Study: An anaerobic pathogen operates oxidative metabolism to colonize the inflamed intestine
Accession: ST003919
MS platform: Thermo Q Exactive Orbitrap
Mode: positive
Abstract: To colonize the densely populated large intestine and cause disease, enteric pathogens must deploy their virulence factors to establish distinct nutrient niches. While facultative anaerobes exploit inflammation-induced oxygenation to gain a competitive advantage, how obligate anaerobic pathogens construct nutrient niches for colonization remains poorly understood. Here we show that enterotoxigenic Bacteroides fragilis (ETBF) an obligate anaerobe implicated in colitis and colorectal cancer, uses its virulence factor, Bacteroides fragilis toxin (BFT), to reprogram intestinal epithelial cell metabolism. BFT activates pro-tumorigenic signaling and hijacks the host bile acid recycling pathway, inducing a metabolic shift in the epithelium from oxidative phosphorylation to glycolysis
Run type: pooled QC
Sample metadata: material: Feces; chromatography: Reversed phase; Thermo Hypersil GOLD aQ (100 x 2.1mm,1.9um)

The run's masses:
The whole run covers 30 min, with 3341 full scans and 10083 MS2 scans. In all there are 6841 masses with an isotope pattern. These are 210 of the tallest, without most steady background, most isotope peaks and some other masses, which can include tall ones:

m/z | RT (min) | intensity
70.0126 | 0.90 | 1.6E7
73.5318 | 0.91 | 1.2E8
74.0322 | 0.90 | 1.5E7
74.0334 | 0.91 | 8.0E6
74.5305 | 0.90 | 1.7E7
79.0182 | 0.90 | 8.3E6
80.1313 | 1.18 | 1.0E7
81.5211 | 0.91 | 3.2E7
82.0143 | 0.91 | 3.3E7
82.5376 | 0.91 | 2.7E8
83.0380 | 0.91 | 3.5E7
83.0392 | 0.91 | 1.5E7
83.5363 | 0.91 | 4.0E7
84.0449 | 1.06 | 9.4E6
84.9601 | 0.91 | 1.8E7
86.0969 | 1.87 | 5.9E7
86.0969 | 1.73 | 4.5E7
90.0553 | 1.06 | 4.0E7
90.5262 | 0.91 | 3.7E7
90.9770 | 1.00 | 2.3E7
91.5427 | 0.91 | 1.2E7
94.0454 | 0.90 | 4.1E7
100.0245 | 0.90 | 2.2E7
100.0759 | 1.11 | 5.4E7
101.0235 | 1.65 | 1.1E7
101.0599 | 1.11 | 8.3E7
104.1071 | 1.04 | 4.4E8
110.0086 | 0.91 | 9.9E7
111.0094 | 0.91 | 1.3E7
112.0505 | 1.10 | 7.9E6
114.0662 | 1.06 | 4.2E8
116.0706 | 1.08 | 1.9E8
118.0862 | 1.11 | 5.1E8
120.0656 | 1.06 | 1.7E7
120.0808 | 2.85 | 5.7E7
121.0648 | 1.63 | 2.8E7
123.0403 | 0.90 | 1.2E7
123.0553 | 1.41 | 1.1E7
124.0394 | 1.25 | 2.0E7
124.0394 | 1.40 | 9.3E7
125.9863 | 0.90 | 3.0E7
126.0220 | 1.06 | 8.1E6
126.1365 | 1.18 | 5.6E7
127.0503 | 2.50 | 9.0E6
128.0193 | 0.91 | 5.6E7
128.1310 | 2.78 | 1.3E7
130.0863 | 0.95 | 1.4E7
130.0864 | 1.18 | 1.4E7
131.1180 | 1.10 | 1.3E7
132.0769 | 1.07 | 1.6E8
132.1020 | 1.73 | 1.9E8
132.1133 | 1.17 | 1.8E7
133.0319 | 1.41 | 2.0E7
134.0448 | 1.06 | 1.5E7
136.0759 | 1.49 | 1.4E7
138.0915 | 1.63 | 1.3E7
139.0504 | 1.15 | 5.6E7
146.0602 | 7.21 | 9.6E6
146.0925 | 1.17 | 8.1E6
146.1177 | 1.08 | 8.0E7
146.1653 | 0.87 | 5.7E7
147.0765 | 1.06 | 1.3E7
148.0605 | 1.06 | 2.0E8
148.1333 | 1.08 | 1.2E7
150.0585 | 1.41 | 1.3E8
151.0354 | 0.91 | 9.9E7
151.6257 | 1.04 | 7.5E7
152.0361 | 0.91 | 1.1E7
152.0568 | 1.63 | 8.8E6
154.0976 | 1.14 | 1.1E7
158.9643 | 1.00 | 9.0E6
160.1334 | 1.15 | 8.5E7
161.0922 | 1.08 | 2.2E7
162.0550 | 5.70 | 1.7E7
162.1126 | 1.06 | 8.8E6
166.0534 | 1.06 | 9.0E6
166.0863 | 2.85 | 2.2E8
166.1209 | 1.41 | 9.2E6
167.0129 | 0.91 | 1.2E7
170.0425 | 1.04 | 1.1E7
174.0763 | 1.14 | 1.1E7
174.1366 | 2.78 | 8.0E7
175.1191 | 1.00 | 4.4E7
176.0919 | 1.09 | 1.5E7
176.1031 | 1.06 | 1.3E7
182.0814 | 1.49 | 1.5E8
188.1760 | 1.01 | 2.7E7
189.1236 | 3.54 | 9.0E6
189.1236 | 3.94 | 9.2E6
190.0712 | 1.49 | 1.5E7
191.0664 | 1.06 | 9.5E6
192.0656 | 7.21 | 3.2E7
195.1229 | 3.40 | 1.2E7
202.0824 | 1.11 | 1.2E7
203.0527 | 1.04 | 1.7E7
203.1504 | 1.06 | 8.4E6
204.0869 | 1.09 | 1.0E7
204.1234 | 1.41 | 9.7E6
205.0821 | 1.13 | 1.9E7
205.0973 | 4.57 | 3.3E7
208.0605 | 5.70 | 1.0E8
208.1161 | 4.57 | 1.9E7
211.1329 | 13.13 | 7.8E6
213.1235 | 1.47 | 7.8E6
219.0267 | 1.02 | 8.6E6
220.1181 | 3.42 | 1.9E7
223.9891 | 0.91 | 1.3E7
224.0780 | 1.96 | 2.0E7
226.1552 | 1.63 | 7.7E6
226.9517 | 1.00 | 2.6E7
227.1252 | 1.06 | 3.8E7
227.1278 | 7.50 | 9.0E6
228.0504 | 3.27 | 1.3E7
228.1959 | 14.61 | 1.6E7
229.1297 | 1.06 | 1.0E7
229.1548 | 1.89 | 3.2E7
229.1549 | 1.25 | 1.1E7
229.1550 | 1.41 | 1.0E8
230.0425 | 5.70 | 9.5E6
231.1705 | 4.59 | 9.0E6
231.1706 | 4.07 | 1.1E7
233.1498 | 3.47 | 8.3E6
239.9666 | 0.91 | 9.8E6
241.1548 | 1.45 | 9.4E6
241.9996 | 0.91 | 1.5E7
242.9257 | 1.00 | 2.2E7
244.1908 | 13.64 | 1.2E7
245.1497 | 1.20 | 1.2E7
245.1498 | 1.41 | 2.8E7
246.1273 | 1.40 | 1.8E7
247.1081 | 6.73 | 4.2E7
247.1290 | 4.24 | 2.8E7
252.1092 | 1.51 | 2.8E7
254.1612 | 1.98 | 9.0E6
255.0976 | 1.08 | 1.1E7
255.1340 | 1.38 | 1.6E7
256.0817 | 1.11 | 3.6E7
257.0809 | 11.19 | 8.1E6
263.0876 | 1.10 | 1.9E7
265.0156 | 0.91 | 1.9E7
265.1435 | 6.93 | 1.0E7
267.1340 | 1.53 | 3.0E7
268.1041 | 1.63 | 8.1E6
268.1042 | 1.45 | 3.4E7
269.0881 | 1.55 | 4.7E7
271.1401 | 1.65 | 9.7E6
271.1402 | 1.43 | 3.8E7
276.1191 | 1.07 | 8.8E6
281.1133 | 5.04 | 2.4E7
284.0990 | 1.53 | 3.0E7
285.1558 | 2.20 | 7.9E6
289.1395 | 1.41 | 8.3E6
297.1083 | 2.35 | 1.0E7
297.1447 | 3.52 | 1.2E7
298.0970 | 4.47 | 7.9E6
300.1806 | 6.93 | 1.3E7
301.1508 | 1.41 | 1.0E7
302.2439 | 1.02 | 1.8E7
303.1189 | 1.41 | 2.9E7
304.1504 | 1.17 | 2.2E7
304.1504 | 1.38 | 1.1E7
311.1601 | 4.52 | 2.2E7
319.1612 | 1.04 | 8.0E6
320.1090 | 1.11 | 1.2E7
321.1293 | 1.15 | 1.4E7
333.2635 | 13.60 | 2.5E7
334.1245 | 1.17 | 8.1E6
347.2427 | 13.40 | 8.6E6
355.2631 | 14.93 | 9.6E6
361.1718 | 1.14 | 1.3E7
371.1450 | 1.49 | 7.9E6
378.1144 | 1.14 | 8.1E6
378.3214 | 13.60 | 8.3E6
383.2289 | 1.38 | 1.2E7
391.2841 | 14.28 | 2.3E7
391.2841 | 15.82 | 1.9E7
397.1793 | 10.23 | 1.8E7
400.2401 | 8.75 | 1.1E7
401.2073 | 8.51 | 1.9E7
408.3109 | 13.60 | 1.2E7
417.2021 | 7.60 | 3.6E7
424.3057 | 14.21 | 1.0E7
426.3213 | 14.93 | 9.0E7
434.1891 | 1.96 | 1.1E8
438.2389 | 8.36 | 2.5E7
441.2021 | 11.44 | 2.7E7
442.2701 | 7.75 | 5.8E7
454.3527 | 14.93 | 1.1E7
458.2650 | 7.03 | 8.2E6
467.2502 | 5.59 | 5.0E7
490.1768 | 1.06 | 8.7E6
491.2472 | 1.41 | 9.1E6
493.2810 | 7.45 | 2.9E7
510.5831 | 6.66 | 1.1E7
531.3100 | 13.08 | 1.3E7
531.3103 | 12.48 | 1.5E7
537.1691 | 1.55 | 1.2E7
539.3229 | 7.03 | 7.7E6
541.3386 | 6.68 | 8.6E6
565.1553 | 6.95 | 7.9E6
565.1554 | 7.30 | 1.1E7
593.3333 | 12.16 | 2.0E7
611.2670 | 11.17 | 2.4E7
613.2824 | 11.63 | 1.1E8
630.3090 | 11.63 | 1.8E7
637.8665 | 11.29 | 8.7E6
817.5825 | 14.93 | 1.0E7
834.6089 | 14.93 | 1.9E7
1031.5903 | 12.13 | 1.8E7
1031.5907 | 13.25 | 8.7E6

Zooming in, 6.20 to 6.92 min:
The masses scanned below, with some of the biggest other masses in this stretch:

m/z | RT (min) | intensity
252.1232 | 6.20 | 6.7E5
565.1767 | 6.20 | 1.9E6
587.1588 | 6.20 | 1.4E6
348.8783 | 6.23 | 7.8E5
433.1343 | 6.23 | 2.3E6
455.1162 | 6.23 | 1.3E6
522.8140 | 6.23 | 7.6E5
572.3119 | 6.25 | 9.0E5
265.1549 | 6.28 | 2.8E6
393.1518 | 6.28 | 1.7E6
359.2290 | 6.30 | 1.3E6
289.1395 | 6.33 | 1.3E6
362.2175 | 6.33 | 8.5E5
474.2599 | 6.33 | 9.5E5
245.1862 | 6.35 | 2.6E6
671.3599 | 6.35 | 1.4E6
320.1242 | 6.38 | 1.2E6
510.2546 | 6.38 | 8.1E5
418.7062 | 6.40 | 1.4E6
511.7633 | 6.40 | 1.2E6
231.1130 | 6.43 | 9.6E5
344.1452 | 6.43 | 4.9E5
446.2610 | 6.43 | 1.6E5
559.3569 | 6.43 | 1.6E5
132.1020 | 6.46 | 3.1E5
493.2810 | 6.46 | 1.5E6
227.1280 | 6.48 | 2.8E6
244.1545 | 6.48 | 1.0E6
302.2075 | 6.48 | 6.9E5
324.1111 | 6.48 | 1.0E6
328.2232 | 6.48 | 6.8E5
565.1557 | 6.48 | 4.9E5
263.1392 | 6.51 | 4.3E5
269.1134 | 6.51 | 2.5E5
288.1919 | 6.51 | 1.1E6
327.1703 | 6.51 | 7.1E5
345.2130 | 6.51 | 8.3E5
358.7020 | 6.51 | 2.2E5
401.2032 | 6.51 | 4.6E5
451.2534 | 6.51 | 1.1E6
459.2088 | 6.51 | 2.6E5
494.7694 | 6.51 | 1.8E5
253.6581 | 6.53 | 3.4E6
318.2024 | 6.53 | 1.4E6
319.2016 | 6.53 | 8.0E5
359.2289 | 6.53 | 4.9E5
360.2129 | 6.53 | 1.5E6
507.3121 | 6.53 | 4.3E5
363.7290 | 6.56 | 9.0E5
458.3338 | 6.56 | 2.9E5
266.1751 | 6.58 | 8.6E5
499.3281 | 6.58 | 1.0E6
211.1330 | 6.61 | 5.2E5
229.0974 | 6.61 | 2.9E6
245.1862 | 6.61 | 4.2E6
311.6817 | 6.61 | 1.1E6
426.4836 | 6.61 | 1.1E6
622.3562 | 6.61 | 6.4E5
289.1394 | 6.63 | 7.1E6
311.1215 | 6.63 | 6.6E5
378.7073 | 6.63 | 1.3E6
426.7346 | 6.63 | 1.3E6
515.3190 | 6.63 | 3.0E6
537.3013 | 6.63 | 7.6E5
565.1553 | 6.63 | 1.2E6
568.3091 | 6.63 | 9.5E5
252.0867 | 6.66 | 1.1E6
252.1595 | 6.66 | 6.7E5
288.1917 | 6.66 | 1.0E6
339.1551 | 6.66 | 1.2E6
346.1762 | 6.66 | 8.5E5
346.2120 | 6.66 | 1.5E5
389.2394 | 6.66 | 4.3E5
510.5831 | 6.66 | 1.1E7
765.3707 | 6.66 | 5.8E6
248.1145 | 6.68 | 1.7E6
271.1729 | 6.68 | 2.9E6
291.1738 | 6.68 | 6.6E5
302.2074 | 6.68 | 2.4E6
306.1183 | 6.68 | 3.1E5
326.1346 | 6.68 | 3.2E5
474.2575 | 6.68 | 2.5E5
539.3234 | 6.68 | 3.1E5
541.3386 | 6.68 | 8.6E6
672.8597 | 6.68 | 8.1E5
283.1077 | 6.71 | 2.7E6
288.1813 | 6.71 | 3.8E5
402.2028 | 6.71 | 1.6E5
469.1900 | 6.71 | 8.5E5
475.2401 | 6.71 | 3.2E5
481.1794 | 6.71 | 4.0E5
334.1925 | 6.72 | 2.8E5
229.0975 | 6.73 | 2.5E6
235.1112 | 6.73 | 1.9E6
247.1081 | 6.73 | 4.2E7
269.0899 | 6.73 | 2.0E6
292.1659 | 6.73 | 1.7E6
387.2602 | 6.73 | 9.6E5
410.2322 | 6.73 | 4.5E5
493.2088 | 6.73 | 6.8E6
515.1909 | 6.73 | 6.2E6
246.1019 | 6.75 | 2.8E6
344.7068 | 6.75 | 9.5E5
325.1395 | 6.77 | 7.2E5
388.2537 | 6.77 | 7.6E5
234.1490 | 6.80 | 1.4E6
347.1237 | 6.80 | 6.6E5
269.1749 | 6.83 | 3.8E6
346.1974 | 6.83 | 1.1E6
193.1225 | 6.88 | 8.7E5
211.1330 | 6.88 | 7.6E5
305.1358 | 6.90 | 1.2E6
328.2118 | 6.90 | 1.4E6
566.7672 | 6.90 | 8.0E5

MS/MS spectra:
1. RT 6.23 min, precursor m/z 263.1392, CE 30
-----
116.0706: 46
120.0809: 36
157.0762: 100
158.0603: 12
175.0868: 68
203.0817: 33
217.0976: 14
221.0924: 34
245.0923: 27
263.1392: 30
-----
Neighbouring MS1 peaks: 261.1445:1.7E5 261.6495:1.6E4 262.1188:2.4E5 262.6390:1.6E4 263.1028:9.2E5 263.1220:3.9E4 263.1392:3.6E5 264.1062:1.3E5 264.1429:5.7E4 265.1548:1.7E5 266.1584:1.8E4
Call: Ion formula probably C14H19N2O3+. (p = 0.51) The spectrum may be mixed.
Peaks:
- 263.1392 precursor
- 221.0924 C11H13N2O3+
- 217.0976 C12H13N2O2+
- 203.0817 C11H11N2O2+
- 175.0868 C10H11N2O+
- 158.0603 C10H8NO+
- 157.0762 C10H9N2+
- 120.0809 C8H10N+
- 116.0706 C5H10NO2+

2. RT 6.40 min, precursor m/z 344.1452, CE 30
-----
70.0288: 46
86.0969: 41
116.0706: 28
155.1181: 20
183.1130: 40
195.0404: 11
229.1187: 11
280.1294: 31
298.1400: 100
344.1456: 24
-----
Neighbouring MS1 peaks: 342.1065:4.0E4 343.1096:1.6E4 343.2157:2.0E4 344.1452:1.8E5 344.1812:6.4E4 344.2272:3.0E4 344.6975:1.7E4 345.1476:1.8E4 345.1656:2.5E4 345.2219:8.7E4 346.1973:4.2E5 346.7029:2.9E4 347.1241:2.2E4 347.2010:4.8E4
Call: C14H22N3O7+ fits the precursor's mass; [M+H]+ of C14H21N3O7. Structure not assigned.
Peaks:
- 344.1456 precursor
- 298.1400 C13H20N3O5+
- 280.1294 C13H18N3O4+
- 229.1187 C10H17N2O4+
- 195.0404 C8H7N2O4+
- 183.1130 C9H15N2O2+
- 155.1181 C8H15N2O+
- 116.0706 C5H10NO2+
- 86.0969 C5H12N+
- 70.0288 C3H4NO+

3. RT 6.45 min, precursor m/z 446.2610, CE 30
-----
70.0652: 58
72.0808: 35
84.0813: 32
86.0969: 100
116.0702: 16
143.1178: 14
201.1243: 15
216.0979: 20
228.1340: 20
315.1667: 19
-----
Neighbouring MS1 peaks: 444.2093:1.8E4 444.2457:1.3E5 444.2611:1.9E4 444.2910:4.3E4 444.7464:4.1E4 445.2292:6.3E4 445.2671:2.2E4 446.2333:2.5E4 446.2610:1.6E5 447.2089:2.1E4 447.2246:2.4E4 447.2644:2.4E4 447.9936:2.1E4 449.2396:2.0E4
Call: C19H36N5O7+; most likely C19H35N5O7 as [M+H]+. No structure assigned. A better scan would help confirm this. (p = 0.89).
Peaks:
- 315.1667 C13H23N4O5+
- 228.1340 C10H18N3O3+
- 216.0979 C8H14N3O4+
- 201.1243 C9H17N2O3+
- 143.1178 C7H15N2O+
- 116.0702 C5H10NO2+
- 86.0969 C5H12N+
- 84.0813 C5H10N+
- 72.0808 C4H10N+
- 70.0652 C4H8N+

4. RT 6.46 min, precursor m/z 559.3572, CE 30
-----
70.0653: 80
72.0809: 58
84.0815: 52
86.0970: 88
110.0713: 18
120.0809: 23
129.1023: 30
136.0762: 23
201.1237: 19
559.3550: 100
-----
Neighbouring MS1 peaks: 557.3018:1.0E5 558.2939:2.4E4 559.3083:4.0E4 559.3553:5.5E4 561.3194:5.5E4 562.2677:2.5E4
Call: C24H47N8O7+; most likely C24H46N8O7 as [M+H]+. No structure assigned. A better scan would help confirm this. (p = 0.91).
Peaks:
- 559.3550 precursor
- 201.1237 C9H17N2O3+
- 136.0762 C8H10NO+
- 129.1023 C6H13N2O+
- 120.0809 C8H10N+
- 110.0713 C5H8N3+
- 86.0970 C5H12N+
- 84.0815 C5H10N+
- 72.0809 C4H10N+
- 70.0653 C4H8N+

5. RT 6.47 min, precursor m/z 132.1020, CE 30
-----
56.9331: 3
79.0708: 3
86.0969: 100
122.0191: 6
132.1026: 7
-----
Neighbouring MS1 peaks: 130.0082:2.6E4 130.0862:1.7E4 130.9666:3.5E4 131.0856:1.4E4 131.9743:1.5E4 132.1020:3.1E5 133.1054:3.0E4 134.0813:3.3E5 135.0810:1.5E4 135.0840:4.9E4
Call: Ion formula C6H14NO2+; adduct and structure open. (p = 1.00). Likely class: Carboxylic acids and derivatives. Possibly formed in the source.
Peaks:
- 132.1026 precursor
- 86.0969 C5H12N+

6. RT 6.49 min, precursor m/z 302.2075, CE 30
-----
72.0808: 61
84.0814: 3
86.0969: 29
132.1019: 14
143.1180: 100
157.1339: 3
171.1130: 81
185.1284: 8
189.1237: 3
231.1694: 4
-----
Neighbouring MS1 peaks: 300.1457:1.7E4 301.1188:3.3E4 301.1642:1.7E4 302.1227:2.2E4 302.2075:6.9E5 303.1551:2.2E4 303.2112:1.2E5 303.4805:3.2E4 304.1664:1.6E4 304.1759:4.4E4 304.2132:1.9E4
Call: C14H28N3O4+; most likely C14H27N3O4 as [M+H]+. No structure assigned. (p = 0.99).
Structure candidates for C14H27N3O4 [M+H]+, most likely first:
- Ala-Val-Ile, CCC(C)C(NC(=O)C(NC(=O)C(C)N)C(C)C)C(=O)O 18%
- Ala-Val-Leu, CC(C)CC(NC(=O)C(NC(=O)C(C)N)C(C)C)C(=O)O 12%
- other 70%
Peaks:
- 185.1284 C9H17N2O2+
- 171.1130 C8H15N2O2+
- 143.1180 C7H15N2O+
- 132.1019 C6H14NO2+
- 86.0969 C5H12N+
- 72.0808 C4H10N+

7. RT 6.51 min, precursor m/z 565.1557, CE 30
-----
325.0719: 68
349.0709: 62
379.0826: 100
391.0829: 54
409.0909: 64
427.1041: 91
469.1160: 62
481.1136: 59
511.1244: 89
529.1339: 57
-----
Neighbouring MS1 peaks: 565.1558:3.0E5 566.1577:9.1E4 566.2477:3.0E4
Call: Formula only (level 4): C26H19F3N8O4, [M+H]+.
Peaks:
- 529.1339 C26H16F3N8O2+
- 511.1244 C26H14F3N8O+
- 469.1160 C23H14FN8O3+

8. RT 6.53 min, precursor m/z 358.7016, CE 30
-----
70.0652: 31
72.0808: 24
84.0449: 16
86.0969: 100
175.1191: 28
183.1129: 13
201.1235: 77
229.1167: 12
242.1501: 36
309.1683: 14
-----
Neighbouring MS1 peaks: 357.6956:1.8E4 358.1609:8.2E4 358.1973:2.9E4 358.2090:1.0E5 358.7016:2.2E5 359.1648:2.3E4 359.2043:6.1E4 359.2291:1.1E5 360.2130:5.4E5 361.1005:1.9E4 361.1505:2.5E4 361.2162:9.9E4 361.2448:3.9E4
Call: By mass alone: 86.0969 C5H12N+, 84.0449 C4H6NO+, 72.0808 C4H10N+, 70.0652 C4H8N+. Often a marker: 86.0969 (leucine or isoleucine immonium), 84.0449 (glutamate or glutamine fragment), 70.0652 (proline immonium); isomers are possible. No confident formula. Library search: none. The spectrum may be mixed.

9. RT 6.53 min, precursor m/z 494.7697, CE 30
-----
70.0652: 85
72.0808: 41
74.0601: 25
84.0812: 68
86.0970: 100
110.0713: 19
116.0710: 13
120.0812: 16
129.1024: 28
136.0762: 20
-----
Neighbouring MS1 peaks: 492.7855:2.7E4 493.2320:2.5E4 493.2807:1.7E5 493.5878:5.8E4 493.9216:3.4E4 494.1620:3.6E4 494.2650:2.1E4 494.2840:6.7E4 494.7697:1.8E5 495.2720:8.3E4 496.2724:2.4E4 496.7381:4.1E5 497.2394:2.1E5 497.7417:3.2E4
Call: By mass alone: 136.0762 C8H10NO+, 129.1024 C6H13N2O+, 120.0812 C8H10N+, 116.0710 C5H10NO2+, 110.0713 C5H8N3+, 86.0970 C5H12N+, 84.0812 C5H10N+, 74.0601 C3H8NO+, 72.0808 C4H10N+, 70.0652 C4H8N+. Often a marker: 136.0762 (tyrosine immonium), 120.0812 (phenylalanine immonium), 110.0713 (histidine immonium); isomers are possible. No confident formula. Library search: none. The spectrum may be mixed.

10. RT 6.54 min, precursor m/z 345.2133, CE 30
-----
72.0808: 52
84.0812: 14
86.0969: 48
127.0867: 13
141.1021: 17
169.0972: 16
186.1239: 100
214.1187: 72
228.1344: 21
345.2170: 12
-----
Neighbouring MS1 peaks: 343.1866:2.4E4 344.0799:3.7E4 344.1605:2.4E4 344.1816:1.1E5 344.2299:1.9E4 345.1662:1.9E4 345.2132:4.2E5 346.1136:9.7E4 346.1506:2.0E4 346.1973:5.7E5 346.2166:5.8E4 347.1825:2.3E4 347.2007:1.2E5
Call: C15H29N4O5+; most likely C15H28N4O5 as [M+H]+. No structure assigned. (p = 0.90).
Structure candidates for C15H28N4O5 [M+H]+, most likely first:
- Val-Asn-Ile, CCC(C)C(NC(=O)C(CC(N)=O)NC(=O)C(N)C(C)C)C(=O)O 17%
- Val-Asn-Leu, CC(C)CC(NC(=O)C(CC(N)=O)NC(=O)C(N)C(C)C)C(=O)O 14%
- other 69%
Peaks:
- 345.2170 precursor
- 228.1344 C10H18N3O3+
- 214.1187 C9H16N3O3+
- 186.1239 C8H16N3O2+
- 169.0972 C8H13N2O2+
- 141.1021 C7H13N2O+
- 127.0867 C6H11N2O+
- 86.0969 C5H12N+
- 84.0812 C5H10N+
- 72.0808 C4H10N+

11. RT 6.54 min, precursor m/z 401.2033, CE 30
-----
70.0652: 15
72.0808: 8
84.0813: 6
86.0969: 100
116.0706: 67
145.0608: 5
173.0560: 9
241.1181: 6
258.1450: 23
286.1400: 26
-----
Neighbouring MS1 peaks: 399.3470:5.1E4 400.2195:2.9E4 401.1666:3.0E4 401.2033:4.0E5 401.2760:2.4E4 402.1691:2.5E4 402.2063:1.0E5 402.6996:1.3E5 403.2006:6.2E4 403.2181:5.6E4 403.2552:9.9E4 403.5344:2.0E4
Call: C17H29N4O7+; most likely C17H28N4O7 as [M+H]+. No structure assigned. (p = 0.99).
Peaks:
- 286.1400 C12H20N3O5+
- 258.1450 C11H20N3O4+
- 241.1181 C11H17N2O4+
- 173.0560 C6H9N2O4+
- 145.0608 C5H9N2O3+
- 116.0706 C5H10NO2+
- 86.0969 C5H12N+
- 84.0813 C5H10N+
- 72.0808 C4H10N+
- 70.0652 C4H8N+

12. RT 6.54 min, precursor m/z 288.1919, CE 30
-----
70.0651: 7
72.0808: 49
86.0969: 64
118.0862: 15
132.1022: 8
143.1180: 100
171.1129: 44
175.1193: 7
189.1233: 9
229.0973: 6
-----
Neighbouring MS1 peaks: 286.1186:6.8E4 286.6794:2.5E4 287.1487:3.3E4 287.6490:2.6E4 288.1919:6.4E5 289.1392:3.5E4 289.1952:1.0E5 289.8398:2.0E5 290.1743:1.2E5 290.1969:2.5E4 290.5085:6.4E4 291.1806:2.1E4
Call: C13H26N3O4+; most likely C13H25N3O4 as [M+H]+. No structure assigned. (p = 0.97).
Structure candidates for C13H25N3O4 [M+H]+, most likely first:
- Gly-Ile-Val, CCC(C)C(NC(=O)CN)C(=O)NC(C(=O)O)C(C)C 23%
- Gly-Leu-Val, CC(C)CC(NC(=O)CN)C(=O)NC(C(=O)O)C(C)C 7%
- other 70%
Peaks:
- 189.1233 C8H17N2O3+
- 171.1129 C8H15N2O2+
- 143.1180 C7H15N2O+
- 132.1022 C6H14NO2+
- 118.0862 C5H12NO2+
- 86.0969 C5H12N+
- 72.0808 C4H10N+
- 70.0651 C4H8N+

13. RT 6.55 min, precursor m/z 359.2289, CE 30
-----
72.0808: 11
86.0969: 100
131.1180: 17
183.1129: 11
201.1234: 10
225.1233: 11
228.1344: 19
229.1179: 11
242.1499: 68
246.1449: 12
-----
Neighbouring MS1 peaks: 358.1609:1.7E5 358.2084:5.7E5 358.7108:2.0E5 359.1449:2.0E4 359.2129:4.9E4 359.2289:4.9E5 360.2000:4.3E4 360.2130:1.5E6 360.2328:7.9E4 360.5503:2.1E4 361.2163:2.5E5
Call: C16H31N4O5+; most likely C16H30N4O5 as [M+H]+. No structure assigned. (p = 0.97). Likely class: Carboxylic acids and derivatives.
Structure candidates for C16H30N4O5 [M+H]+, most likely first:
- Ile-Gln-Val, CCC(C)C(N)C(=O)NC(CCC(N)=O)C(=O)NC(C(=O)O)C(C)C 19%
- Leu-Gln-Val, CC(C)CC(N)C(=O)NC(CCC(N)=O)C(=O)NC(C(=O)O)C(C)C 11%
- other 70%
Peaks:
- 246.1449 C10H20N3O4+
- 242.1499 C11H20N3O3+
- 229.1179 C10H17N2O4+
- 228.1344 C10H18N3O3+
- 225.1233 C11H17N2O3+
- 201.1234 C9H17N2O3+
- 183.1129 C9H15N2O2+
- 131.1180 C6H15N2O+
- 86.0969 C5H12N+
- 72.0808 C4H10N+

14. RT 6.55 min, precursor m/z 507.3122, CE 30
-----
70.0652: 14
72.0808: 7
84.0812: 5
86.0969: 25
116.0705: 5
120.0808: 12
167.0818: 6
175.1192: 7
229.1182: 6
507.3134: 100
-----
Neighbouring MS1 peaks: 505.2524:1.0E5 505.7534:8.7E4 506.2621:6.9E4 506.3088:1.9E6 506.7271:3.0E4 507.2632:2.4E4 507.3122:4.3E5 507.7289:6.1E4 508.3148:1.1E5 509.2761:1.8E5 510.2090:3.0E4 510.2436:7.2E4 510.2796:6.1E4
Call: By mass alone: 167.0818 C8H11N2O2+, 120.0808 C8H10N+, 116.0705 C5H10NO2+, 86.0969 C5H12N+, 84.0812 C5H10N+, 72.0808 C4H10N+, 70.0652 C4H8N+. Often a marker: 120.0808 (phenylalanine immonium), 86.0969 (leucine or isoleucine immonium), 84.0812 (lysine or pipecolate immonium); isomers are possible. No confident formula. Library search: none.

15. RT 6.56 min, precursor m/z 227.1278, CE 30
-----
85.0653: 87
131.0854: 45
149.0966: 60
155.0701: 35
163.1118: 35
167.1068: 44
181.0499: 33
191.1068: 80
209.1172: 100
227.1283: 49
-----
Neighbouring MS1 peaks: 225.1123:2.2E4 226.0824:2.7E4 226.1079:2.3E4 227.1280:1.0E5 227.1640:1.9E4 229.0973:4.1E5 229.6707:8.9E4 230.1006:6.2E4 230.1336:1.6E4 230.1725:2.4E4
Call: Formula C12H18O4 ([M+H]+), rings plus double bonds: 4. No structure assigned.
Peaks:
- 227.1283 precursor
- 209.1172 C12H17O3+
- 191.1068 C12H15O2+
- 167.1068 C10H15O2+
- 163.1118 C11H15O+
- 155.0701 C8H11O3+
- 149.0966 C10H13O+
- 131.0854 C10H11+
- 85.0653 C5H9O+

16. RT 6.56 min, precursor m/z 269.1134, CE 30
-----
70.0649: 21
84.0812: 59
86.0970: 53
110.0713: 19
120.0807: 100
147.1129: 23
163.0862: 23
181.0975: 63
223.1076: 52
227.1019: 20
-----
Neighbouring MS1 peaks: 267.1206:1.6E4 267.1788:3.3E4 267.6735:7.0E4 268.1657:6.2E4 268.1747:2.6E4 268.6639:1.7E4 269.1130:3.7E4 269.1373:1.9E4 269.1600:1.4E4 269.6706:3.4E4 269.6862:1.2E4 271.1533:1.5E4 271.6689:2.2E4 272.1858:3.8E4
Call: C12H17N2O5+; most likely C12H16N2O5 as [M+H]+. No structure assigned. (p = 0.84) Likely class: Carboxylic acids and derivatives. The spectrum may be mixed.
Structure candidates for C12H16N2O5 [M+H]+, most likely first:
- 2-acetamido-6-(2,5-dioxopyrrol-1-yl)hexanoic acid, CC(=O)NC(CCCCN1C(=O)C=CC1=O)C(=O)O 16%
- other 84%
Peaks:
- 227.1019 C10H15N2O4+
- 223.1076 C11H15N2O3+
- 181.0975 C9H13N2O2+
- 163.0862 C9H11N2O+
- 120.0807 C8H10N+
- 86.0970 C5H12N+
- 84.0812 C5H10N+
- 70.0649 C4H8N+

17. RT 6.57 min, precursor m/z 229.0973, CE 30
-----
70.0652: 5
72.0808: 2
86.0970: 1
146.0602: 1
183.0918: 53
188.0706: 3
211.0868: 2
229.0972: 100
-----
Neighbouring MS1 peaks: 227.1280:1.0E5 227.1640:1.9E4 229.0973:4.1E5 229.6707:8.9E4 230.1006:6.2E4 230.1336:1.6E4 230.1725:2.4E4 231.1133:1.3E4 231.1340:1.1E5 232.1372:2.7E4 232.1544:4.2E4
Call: Ion formula probably C13H13N2O2+. (p = 0.76).
Structure candidates for C13H12N2O2 [M+H]+, most likely first:
- CC1=NC(C(=O)O)Cc2c1[nH]c1ccccc21 32%
- other 68%
Peaks:
- 229.0972 precursor
- 211.0868 C13H11N2O+
- 188.0706 C11H10NO2+
- 183.0918 C12H11N2+
- 70.0652 C4H8N+

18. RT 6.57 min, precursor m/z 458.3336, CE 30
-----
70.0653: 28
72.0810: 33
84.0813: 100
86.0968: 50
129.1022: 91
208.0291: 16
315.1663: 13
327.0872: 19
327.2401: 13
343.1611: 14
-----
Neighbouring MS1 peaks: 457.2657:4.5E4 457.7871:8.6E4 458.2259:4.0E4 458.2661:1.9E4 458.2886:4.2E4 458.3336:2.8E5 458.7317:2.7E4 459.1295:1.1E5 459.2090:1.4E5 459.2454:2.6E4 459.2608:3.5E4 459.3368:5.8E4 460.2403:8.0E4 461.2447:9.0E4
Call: By mass alone: 129.1022 C6H13N2O+, 86.0968 C5H12N+, 84.0813 C5H10N+, 72.0810 C4H10N+, 70.0653 C4H8N+. Often a marker: 84.0813 (lysine or pipecolate immonium), 70.0653 (proline immonium); isomers are possible. Tentative formulas, best first: C22H44N5O5+, score 0.50. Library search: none.

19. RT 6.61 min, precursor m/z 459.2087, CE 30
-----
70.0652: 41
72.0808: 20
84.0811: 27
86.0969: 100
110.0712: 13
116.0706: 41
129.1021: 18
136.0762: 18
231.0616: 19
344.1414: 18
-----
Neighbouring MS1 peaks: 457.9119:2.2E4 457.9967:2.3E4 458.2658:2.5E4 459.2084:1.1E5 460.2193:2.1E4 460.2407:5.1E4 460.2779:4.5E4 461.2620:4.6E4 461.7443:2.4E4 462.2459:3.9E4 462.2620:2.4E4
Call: C19H31N4O9+; most likely C19H30N4O9 as [M+H]+. No structure assigned. (p = 0.93). Likely class: Polypeptides.
Structure candidates for C19H30N4O9 [M+H]+, most likely first:
- CC(C)CC(NC(=O)C(CC(=O)O)NC(=O)C(N)CC(=O)O)C(=O)N1CCCC1C(=O)O (in silico) 5%
- CCC(C)C(NC(=O)C(CC(=O)O)NC(=O)C(N)CC(=O)O)C(=O)N1CCCC1C(=O)O (in silico) 5%
- other 90%
Peaks:
- 231.0616 C8H11N2O6+
- 136.0762 C8H10NO+
- 129.1021 C6H13N2O+
- 116.0706 C5H10NO2+
- 110.0712 C5H8N3+
- 86.0969 C5H12N+
- 84.0811 C5H10N+
- 72.0808 C4H10N+
- 70.0652 C4H8N+

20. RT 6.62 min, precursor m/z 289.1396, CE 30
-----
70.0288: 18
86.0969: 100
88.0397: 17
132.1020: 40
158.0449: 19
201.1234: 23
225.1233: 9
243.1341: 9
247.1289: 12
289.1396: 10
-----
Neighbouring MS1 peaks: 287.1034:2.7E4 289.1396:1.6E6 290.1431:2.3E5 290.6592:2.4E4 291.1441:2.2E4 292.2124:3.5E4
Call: C12H21N2O6+; most likely C12H20N2O6 as [M+H]+. No structure assigned. (p = 1.00). Likely class: Carboxylic acids and derivatives.
Peaks:
- 289.1396 precursor
- 247.1289 C10H19N2O5+
- 243.1341 C11H19N2O4+
- 225.1233 C11H17N2O3+
- 201.1234 C9H17N2O3+
- 158.0449 C6H8NO4+
- 132.1020 C6H14NO2+
- 88.0397 C3H6NO2+
- 86.0969 C5H12N+
- 70.0288 C3H4NO+

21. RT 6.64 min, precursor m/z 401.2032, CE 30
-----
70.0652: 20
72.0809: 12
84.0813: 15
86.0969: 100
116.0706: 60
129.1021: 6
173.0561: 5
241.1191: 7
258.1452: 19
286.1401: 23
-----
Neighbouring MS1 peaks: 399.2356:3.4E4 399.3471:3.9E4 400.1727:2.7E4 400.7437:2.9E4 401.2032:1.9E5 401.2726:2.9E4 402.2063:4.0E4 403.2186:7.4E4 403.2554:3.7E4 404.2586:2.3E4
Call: C17H29N4O7+; most likely C17H28N4O7 as [M+H]+. No structure assigned. (p = 0.98).
Peaks:
- 286.1401 C12H20N3O5+
- 258.1452 C11H20N3O4+
- 241.1191 C11H17N2O4+
- 173.0561 C6H9N2O4+
- 129.1021 C6H13N2O+
- 116.0706 C5H10NO2+
- 86.0969 C5H12N+
- 84.0813 C5H10N+
- 72.0809 C4H10N+
- 70.0652 C4H8N+

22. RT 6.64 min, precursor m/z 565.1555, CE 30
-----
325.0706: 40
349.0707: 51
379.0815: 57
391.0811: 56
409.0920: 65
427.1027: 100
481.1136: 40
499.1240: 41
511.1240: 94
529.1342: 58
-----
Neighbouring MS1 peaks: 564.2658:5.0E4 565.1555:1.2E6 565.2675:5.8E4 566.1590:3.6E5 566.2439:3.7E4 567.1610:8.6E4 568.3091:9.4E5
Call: C26H28O14, seen as [M+H]+. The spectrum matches Isoschaftoside, O=c1cc(-c2ccc(O)cc2)oc2c(C3OC(CO)C(O)C(O)C3O)c(O)c(C3OCC(O)C(O)C3O)c(O)c12 (MSI level 2). The isomer Schaftoside (O=c1cc(-c2ccc(O)cc2)oc2c(C3OCC(O)C(O)C3O)c(O)c(C3OC(CO)C(O)C(O)C3O)c(O)c12) fits about as well.
Peaks:
- 529.1342 C26H25O12+
- 511.1240 C26H23O11+
- 499.1240 C25H23O11+
- 481.1136 C25H21O10+
- 427.1027 C22H19O9+
- 325.0706 C18H13O6+

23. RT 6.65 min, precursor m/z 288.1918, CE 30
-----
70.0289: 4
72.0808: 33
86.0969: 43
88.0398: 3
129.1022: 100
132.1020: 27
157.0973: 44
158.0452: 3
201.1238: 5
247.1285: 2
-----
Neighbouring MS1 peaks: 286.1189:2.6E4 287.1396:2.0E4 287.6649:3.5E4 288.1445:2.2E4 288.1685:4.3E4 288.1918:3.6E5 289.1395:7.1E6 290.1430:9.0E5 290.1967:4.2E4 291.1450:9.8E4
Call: C13H26N3O4+; most likely C13H25N3O4 as [M+H]+. No structure assigned. (p = 0.98). Likely class: Carboxylic acids and derivatives.
Structure candidates for C13H25N3O4 [M+H]+, most likely first:
- Gly-Val-Leu, CC(C)CC(NC(=O)C(NC(=O)CN)C(C)C)C(=O)O 32%
- Gly-Val-Ile, CCC(C)C(NC(=O)C(NC(=O)CN)C(C)C)C(=O)O 7%
- other 61%
Peaks:
- 201.1238 C9H17N2O3+
- 157.0973 C7H13N2O2+
- 132.1020 C6H14NO2+
- 129.1022 C6H13N2O+
- 86.0969 C5H12N+
- 72.0808 C4H10N+

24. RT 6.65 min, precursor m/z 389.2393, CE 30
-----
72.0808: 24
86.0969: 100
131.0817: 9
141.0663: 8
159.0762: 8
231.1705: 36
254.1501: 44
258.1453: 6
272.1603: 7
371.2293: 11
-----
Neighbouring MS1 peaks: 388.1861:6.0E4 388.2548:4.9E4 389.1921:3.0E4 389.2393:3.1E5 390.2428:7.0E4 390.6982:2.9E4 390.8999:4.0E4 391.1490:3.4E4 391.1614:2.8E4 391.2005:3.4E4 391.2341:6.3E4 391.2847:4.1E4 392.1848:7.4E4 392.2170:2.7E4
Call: C17H33N4O6+; most likely C17H32N4O6 as [M+H]+. No structure assigned. (p = 0.98). Likely class: Polypeptides.
Structure candidates for C17H32N4O6 [M+H]+, most likely first:
- CC(C)CC(NC(=O)C(NC(=O)CN)C(C)O)C(=O)NC(C(=O)O)C(C)C (in silico) 16%
- other 84%
Peaks:
- 371.2293 C17H31N4O5+
- 272.1603 C12H22N3O4+
- 258.1453 C11H20N3O4+
- 254.1501 C12H20N3O3+
- 231.1705 C11H23N2O3+
- 159.0762 C6H11N2O3+
- 141.0663 C6H9N2O2+
- 131.0817 C5H11N2O2+
- 86.0969 C5H12N+
- 72.0808 C4H10N+

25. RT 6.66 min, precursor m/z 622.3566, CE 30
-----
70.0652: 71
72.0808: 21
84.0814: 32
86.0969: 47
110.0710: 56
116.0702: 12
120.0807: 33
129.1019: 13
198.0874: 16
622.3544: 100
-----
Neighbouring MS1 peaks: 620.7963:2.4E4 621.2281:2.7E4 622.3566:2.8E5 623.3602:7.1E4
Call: Ion formula C29H48N7O8+; adduct and structure open. (p = 0.95). Likely class: Polypeptides. A better scan would help confirm this.
Peaks:
- 622.3544 precursor
- 198.0874 C8H12N3O3+
- 129.1019 C6H13N2O+
- 120.0807 C8H10N+
- 116.0702 C5H10NO2+
- 110.0710 C5H8N3+
- 86.0969 C5H12N+
- 84.0814 C5H10N+
- 72.0808 C4H10N+
- 70.0652 C4H8N+

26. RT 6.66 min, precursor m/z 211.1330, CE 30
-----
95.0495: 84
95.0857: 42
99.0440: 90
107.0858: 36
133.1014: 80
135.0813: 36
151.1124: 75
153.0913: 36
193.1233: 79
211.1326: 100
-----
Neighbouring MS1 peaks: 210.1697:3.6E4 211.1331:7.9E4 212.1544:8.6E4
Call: C12H19O3+; most likely C12H18O3 as [M+H]+. No structure assigned. (p = 0.96).
Structure candidates for C12H18O3 [M+H]+, most likely first:
- Jasmonic acid, CCC=CCC1C(=O)CCC1CC(=O)O 41%
- CC(=O)C=CC12OC1CC(O)CC2(C)C 4%
- other 55%
Peaks:
- 211.1326 precursor
- 193.1233 C12H17O2+
- 153.0913 C9H13O2+
- 151.1124 C10H15O+
- 135.0813 C9H11O+
- 133.1014 C10H13+
- 107.0858 C8H11+
- 99.0440 C5H7O2+
- 95.0857 C7H11+
- 95.0495 C6H7O+

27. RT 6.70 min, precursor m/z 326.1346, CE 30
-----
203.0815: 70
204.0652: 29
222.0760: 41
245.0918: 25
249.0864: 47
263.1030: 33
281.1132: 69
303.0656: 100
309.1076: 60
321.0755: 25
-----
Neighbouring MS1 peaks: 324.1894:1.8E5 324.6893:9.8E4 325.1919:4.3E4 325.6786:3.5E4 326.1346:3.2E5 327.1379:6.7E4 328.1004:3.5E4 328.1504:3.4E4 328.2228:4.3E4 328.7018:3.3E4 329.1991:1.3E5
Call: Ion formula C14H20N3O6+; adduct and structure open. (p = 0.99).
Peaks:
- 309.1076 C14H17N2O6+
- 281.1132 C13H17N2O5+
- 263.1030 C13H15N2O4+
- 249.0864 C12H13N2O4+
- 245.0918 C13H13N2O3+
- 222.0760 C11H12NO4+
- 204.0652 C11H10NO3+
- 203.0815 C11H11N2O2+

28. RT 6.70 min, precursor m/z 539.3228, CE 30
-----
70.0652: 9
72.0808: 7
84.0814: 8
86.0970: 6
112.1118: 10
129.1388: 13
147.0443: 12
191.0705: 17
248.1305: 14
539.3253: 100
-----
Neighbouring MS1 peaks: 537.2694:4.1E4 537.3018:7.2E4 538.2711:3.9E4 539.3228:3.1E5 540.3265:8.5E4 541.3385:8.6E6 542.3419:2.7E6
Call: C30H43N4O5+; most likely C30H42N4O5 as [M+H]+. No structure assigned. (p = 0.79).
Structure candidates for C30H42N4O5 [M+H]+, most likely first:
- COc1ccc(C=CC(=O)N2CCCCNCCCNC(c3ccc(O)cc3)CC(=O)NCCC2)cc1OC (in silico) 11%
- other 89%
Peaks:
- 539.3253 precursor
- 248.1305 C17H16N2+•
- 191.0705 C11H11O3+
- 147.0443 C9H7O2+
- 129.1388 C7H17N2+
- 112.1118 C7H14N+
- 86.0970 C5H12N+
- 84.0814 C5H10N+
- 72.0808 C4H10N+
- 70.0652 C4H8N+

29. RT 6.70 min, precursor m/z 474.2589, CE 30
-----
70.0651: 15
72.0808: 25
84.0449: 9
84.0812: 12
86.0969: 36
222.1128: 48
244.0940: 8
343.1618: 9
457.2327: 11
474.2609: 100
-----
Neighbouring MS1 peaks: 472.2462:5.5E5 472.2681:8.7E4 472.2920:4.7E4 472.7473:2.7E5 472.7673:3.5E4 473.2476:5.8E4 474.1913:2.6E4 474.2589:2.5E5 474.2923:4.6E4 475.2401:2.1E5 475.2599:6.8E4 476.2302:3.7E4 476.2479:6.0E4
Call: Likely Di-dihydrocaffeoyl spermidine, O=C(CCc1ccc(O)c(O)c1)NCCCCNCCCNC(=O)CCc1ccc(O)c(O)c1 or a close isomer (C25H35N3O6, [M+H]+). (p = 0.80).
Structure candidates for C25H35N3O6 [M+H]+, most likely first:
- Di-dihydrocaffeoyl spermidine, O=C(CCc1ccc(O)c(O)c1)NCCCCNCCCNC(=O)CCc1ccc(O)c(O)c1 49%
- NCCCNCCCCN(C(=O)CCc1ccc(O)c(O)c1)C(=O)CCc1ccc(O)c(O)c1 5%
- NCCCCN(CCCNC(=O)CCc1ccc(O)c(O)c1)C(=O)CCc1ccc(O)c(O)c1 4%
- NCCCN(CCCCNC(=O)CCc1ccc(O)c(O)c1)C(=O)CCc1ccc(O)c(O)c1 3%
- other 39%
Peaks:
- 474.2609 precursor
- 457.2327 C25H33N2O6+
- 244.0940 C9H14N3O5+
- 222.1128 C12H16NO3+
- 86.0969 C5H12N+
- 84.0812 C5H10N+
- 84.0449 C4H6NO+
- 72.0808 C4H10N+
- 70.0651 C4H8N+

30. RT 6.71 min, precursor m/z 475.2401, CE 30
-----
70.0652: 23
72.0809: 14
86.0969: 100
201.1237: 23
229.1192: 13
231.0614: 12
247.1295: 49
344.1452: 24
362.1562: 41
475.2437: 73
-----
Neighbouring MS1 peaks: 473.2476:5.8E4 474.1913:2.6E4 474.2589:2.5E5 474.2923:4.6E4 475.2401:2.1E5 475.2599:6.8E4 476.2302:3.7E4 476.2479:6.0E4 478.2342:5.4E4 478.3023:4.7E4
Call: Tentative formulas, best first: C20H35N4O9+, score 0.53. The first would be C20H34N4O9 as [M+H]+. Assuming C20H35N4O9+: fragments: 362.1562 C14H24N3O8+, 344.1452 C14H22N3O7+, 247.1295 C10H19N2O5+, 231.0614 C8H11N2O6+, 229.1192 C10H17N2O4+, 201.1237 C9H17N2O3+, 86.0969 C5H12N+, 72.0809 C4H10N+, 70.0652 C4H8N+. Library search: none.

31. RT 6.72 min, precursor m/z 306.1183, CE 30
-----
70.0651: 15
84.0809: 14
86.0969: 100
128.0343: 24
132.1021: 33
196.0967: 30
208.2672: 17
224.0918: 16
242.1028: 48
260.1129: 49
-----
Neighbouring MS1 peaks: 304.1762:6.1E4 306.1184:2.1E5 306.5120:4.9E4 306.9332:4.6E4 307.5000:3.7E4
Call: Ion formula C12H20NO8+; adduct and structure open. (p = 1.00). Likely class: Carboxylic acids and derivatives.
Peaks:
- 260.1129 C11H18NO6+
- 242.1028 C11H16NO5+
- 224.0918 C11H14NO4+
- 196.0967 C10H14NO3+
- 132.1021 C6H14NO2+
- 128.0343 C5H6NO3+
- 86.0969 C5H12N+
- 84.0809 C5H10N+
- 70.0651 C4H8N+

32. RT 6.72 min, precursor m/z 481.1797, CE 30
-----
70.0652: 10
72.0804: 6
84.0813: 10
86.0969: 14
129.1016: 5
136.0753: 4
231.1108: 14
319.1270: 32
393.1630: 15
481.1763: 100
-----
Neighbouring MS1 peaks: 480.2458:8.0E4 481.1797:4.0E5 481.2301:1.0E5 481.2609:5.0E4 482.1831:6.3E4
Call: Losses from the precursor: C6H10O5 to 319.1270. By mass alone: 136.0753 C8H10NO+, 86.0969 C5H12N+, 84.0813 C5H10N+, 72.0804 C4H10N+, 70.0652 C4H8N+. Often a marker: 86.0969 (leucine or isoleucine immonium), 84.0813 (lysine or pipecolate immonium), 70.0652 (proline immonium); isomers are possible. No confident formula. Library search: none.

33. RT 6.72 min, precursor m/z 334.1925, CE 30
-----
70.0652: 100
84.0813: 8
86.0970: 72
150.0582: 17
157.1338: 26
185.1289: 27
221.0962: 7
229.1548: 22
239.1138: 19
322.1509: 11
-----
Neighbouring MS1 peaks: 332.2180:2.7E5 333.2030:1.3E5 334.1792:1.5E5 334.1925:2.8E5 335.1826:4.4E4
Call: By mass alone: 157.1338 C8H17N2O+, 86.0970 C5H12N+, 84.0813 C5H10N+, 70.0652 C4H8N+. Often a marker: 86.0970 (leucine or isoleucine immonium), 70.0652 (proline immonium); isomers are possible. Tentative formulas, best first: C19H29NO2P+, score 0.21. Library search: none.

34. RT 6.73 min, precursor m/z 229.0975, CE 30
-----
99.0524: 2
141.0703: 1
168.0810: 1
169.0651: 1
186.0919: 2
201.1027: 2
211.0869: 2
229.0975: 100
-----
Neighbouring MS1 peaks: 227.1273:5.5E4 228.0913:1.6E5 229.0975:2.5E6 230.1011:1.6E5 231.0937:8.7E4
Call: Ion formula probably C13H13N2O2+. A better scan would help confirm this. (p = 0.74).
Structure candidates for C13H12N2O2 [M+H]+, most likely first:
- CC1=NC(C(=O)O)Cc2c1[nH]c1ccccc21 20%
- other 80%
Peaks:
- 229.0975 precursor
- 211.0869 C13H11N2O+
- 201.1027 C12H13N2O+
- 186.0919 C12H12NO+
- 169.0651 C12H9O+
- 168.0810 C12H10N+
- 141.0703 C11H9+

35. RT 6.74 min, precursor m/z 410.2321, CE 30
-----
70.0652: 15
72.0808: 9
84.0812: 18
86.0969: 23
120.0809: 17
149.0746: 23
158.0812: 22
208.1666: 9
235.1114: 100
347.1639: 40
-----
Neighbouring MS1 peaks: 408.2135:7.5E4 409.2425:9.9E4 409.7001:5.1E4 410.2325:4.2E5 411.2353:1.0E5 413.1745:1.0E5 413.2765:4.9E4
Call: By mass alone: 158.0812 C7H12NO3+, 120.0809 C8H10N+, 86.0969 C5H12N+, 84.0812 C5H10N+, 72.0808 C4H10N+, 70.0652 C4H8N+. Often a marker: 120.0809 (phenylalanine immonium), 86.0969 (leucine or isoleucine immonium), 84.0812 (lysine or pipecolate immonium); isomers are possible. No confident formula. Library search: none.

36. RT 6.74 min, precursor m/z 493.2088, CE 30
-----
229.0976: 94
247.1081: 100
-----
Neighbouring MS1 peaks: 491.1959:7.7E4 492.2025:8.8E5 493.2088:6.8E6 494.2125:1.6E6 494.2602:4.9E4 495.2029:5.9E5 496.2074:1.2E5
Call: Ion formula probably C26H29N4O6+. (p = 0.75).
Peaks:
- 247.1081 C13H15N2O3+
- 229.0976 C13H13N2O2+

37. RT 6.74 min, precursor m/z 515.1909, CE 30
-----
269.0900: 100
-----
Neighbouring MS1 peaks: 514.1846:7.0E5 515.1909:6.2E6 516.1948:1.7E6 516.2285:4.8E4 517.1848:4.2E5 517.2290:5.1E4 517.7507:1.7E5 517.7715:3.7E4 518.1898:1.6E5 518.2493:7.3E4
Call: Ion formula probably C26H28N4NaO6+. This ion alone may not settle the call. (p = 0.73).
Peaks:
- 269.0900 C13H14N2NaO3+

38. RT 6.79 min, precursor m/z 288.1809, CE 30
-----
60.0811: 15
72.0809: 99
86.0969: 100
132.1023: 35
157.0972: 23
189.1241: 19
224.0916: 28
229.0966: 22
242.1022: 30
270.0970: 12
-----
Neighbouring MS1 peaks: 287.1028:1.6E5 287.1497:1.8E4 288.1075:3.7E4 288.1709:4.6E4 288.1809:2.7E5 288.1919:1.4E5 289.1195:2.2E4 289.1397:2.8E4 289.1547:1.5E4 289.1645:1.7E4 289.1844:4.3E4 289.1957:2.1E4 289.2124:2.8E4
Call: Ion formula probably C14H26NO5+. (p = 0.52). Likely class: Carboxylic acids and derivatives.
Peaks:
- 132.1023 C6H14NO2+
- 86.0969 C5H12N+
- 72.0809 C4H10N+
- 60.0811 C3H10N+

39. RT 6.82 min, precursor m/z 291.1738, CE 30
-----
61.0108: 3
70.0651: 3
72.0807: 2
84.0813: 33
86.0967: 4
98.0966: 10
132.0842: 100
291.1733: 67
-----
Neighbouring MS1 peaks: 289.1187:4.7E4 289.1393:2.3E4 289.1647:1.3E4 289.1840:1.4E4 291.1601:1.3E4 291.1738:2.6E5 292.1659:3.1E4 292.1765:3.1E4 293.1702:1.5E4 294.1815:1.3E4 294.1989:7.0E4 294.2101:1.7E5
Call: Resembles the [M+H]+ spectrum of Met-Leu (CSCCC(N)C(=O)NC(CC(C)C)C(=O)O, m/z 263.1424); the precursor differs by +C2H4. That gives C13H26N2O3S ([M+H]+). Treat the relationship as a lead only.
Peaks:
- 291.1733 precursor
- 132.0842 C6H14NS+
- 98.0966 C6H12N+
- 86.0967 C5H12N+
- 84.0813 C5H10N+
- 70.0651 C4H8N+
- 61.0108 C2H5S+

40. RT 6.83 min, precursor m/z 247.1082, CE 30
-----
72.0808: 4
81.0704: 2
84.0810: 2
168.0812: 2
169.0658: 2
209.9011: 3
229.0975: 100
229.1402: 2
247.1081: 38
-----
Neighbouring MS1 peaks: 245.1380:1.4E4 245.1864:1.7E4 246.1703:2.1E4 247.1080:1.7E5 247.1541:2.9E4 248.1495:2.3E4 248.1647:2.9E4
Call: C13H15N2O3+; most likely C13H14N2O3 as [M+H]+. No structure assigned. (p = 0.90).
Peaks:
- 247.1081 precursor
- 229.0975 C13H13N2O2+
- 72.0808 C4H10N+

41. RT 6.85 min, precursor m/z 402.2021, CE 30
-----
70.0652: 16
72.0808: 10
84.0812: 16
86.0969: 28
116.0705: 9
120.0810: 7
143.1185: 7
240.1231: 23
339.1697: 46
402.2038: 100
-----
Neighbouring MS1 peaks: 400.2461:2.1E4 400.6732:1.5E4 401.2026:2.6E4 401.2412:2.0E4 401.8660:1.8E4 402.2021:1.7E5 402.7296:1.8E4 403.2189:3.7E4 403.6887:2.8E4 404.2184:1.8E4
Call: Tentative formulas, best first: C21H28N3O5+, score 0.65. The first would be C21H27N3O5 as [M+H]+. Assuming C21H28N3O5+: peaks explained: 339.1697 C20H23N2O3+, 240.1231 C12H18NO4+, 143.1185 C7H15N2O+, 120.0810 C8H10N+, 116.0705 C5H10NO2+, 86.0969 C5H12N+, 84.0812 C5H10N+, 72.0808 C4H10N+, 70.0652 C4H8N+. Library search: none.

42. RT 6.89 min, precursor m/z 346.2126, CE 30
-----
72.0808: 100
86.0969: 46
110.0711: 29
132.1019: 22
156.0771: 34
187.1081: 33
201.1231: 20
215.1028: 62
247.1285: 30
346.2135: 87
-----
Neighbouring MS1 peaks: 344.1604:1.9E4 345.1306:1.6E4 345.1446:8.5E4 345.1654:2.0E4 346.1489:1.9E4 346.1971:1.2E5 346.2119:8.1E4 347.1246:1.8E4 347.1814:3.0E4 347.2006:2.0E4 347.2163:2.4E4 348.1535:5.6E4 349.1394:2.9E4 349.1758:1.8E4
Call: By mass alone: 156.0771 C6H10N3O2+, 132.1019 C6H14NO2+, 110.0711 C5H8N3+, 86.0969 C5H12N+, 72.0808 C4H10N+. Often a marker: 110.0711 (histidine immonium), 86.0969 (leucine or isoleucine immonium); isomers are possible. No confident formula. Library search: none. The spectrum may be mixed.

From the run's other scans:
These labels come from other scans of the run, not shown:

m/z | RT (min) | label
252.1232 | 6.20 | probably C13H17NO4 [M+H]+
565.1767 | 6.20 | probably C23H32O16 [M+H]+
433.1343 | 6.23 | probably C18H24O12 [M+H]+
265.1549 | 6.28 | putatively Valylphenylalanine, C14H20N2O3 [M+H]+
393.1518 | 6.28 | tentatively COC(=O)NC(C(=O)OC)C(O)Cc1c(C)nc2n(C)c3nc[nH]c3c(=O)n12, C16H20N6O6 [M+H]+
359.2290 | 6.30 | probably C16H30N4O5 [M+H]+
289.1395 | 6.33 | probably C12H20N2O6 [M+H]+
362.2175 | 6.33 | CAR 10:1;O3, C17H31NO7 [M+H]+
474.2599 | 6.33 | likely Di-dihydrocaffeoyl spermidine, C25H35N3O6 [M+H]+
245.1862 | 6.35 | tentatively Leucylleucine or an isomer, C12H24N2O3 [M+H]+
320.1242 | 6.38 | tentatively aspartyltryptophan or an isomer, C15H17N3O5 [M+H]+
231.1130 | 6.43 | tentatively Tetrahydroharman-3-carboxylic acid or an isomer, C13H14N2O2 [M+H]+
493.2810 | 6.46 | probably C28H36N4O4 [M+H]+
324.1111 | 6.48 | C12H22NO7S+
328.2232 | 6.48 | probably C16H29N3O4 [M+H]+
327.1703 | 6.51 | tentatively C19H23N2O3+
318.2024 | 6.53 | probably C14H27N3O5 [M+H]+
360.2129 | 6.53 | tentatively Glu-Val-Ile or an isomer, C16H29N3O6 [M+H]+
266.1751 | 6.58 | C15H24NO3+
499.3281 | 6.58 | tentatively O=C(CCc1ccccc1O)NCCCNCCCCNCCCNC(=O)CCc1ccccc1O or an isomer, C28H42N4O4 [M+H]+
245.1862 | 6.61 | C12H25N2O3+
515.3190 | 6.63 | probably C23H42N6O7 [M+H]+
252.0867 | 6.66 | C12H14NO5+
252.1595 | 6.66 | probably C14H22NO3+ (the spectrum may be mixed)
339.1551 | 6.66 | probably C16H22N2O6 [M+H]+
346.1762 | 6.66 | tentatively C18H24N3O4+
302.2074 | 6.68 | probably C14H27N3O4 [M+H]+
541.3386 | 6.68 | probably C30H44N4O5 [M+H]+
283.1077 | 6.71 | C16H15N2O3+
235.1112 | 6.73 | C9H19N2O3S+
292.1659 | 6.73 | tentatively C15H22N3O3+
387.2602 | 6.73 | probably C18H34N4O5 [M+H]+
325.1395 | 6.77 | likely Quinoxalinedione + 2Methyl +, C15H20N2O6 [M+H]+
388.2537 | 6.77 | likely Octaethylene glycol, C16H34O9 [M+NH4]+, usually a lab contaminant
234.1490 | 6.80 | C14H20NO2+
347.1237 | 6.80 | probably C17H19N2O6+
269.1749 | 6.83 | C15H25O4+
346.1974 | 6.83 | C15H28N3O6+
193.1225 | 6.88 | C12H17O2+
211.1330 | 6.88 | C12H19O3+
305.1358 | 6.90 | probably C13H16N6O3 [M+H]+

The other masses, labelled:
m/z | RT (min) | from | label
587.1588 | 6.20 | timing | probably [M+Na]+ of the molecule that gives 565.1767 (C23H32O16)
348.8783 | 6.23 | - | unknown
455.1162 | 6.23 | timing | probably [M+Na]+ of the molecule that gives 433.1343 (C18H24O12)
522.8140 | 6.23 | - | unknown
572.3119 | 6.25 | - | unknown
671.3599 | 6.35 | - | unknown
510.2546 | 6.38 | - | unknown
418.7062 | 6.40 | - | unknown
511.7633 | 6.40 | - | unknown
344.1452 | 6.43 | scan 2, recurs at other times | probably C14H21N3O7 [M+H]+ (perhaps background, or a peak's tail)
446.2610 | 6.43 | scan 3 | probably C19H35N5O7 [M+H]+
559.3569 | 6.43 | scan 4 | probably C24H46N8O7 [M+H]+
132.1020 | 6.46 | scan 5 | C6H14NO2+
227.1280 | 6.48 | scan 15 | probably C12H18O4 [M+H]+
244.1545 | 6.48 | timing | probably [M+NH4]+ of the molecule that gives 227.1280 (C12H18O4)
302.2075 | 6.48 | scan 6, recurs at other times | probably C14H27N3O4 [M+H]+ (perhaps background, or a peak's tail)
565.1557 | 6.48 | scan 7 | probably C26H19F3N8O4 [M+H]+
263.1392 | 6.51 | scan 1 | tentatively C14H19N2O3+ (the spectrum may be mixed)
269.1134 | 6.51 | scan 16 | probably C12H16N2O5 [M+H]+ (the spectrum may be mixed)
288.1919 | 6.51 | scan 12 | probably C13H25N3O4 [M+H]+
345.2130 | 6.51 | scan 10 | probably C15H28N4O5 [M+H]+
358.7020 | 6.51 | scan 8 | unknown
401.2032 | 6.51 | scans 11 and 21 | probably C17H28N4O7 [M+H]+
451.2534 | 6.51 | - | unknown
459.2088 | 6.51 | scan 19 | probably C19H30N4O9 [M+H]+
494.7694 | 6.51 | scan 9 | unknown
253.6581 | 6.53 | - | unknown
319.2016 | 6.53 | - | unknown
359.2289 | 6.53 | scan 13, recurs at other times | probably C16H30N4O5 [M+H]+ (perhaps background, or a peak's tail)
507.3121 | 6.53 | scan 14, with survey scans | probably an isotope peak of 506.3090
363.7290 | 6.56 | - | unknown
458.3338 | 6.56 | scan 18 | unknown
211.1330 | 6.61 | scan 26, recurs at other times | probably C12H18O3 [M+H]+ (perhaps background, or a peak's tail)
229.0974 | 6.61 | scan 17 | tentatively C13H13N2O2+
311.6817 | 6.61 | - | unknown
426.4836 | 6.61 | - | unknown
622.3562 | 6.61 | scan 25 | probably C29H48N7O8+
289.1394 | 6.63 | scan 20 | probably C12H20N2O6 [M+H]+
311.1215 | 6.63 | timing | probably [M+Na]+ of the molecule that gives 289.1394 (C12H20N2O6)
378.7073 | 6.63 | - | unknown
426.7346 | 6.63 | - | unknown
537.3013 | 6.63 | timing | probably [M+Na]+ of the molecule that gives 515.3190 (C23H42N6O7)
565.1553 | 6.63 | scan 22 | putatively Isoschaftoside or an isomer, C26H28O14 [M+H]+
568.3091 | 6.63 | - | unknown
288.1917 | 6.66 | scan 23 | probably C13H25N3O4 [M+H]+
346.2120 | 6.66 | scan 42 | unknown
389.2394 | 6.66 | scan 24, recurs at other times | probably C17H32N4O6 [M+H]+ (perhaps background, or a peak's tail)
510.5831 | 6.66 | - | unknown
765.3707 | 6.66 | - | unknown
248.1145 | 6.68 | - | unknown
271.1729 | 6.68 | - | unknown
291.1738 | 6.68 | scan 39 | probably C13H26N2O3S [M+H]+
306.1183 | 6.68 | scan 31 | C12H20NO8+
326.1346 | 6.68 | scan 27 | C14H20N3O6+
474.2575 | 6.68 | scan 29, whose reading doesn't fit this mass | unknown
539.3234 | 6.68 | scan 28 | probably C30H42N4O5 [M+H]+
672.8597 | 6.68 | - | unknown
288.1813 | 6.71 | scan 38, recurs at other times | tentatively C14H26NO5+ (perhaps background, or a peak's tail)
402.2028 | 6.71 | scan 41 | unknown
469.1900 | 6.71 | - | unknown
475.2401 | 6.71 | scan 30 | unknown
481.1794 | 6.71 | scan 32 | unknown
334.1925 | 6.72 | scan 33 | unknown
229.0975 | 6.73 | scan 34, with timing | C13H13N2O2+, probably an in-source fragment of the molecule that gives 247.1081 (C13H14N2O3)
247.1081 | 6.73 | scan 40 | probably C13H14N2O3 [M+H]+
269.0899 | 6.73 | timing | probably [M+Na]+ of the molecule that gives 247.1081 (C13H14N2O3)
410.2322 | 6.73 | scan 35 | unknown
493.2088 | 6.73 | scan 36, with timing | probably [2M+H]+ of the molecule that gives 247.1081 (C13H14N2O3)
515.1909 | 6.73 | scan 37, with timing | probably [2M+Na]+ of the molecule that gives 247.1081 (C13H14N2O3)
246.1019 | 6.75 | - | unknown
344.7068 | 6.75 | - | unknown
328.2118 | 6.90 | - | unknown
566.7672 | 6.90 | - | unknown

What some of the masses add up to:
- At 6.20 min, 2 masses probably come from one molecule, C23H32O16: 565.1767 [M+H]+ and 587.1588 [M+Na]+.
- At 6.23 min, 2 masses probably come from one molecule, C18H24O12: 433.1343 [M+H]+ and 455.1162 [M+Na]+.
- At 6.48 min, 2 masses probably come from one molecule, C12H18O4: 227.1280 [M+H]+ and 244.1545 [M+NH4]+.
- At 6.63 min, 2 masses probably come from one molecule, C12H20N2O6: 289.1394 [M+H]+ and 311.1215 [M+Na]+.
- At 6.63 min, 2 masses probably come from one molecule, C23H42N6O7: 515.3190 [M+H]+ and 537.3013 [M+Na]+.
- At 6.73 min, 5 masses probably come from one molecule, C13H14N2O3: 247.1081 [M+H]+, 269.0899 [M+Na]+, 493.2088 [2M+H]+, 515.1909 [2M+Na]+ and 229.0975 fragment.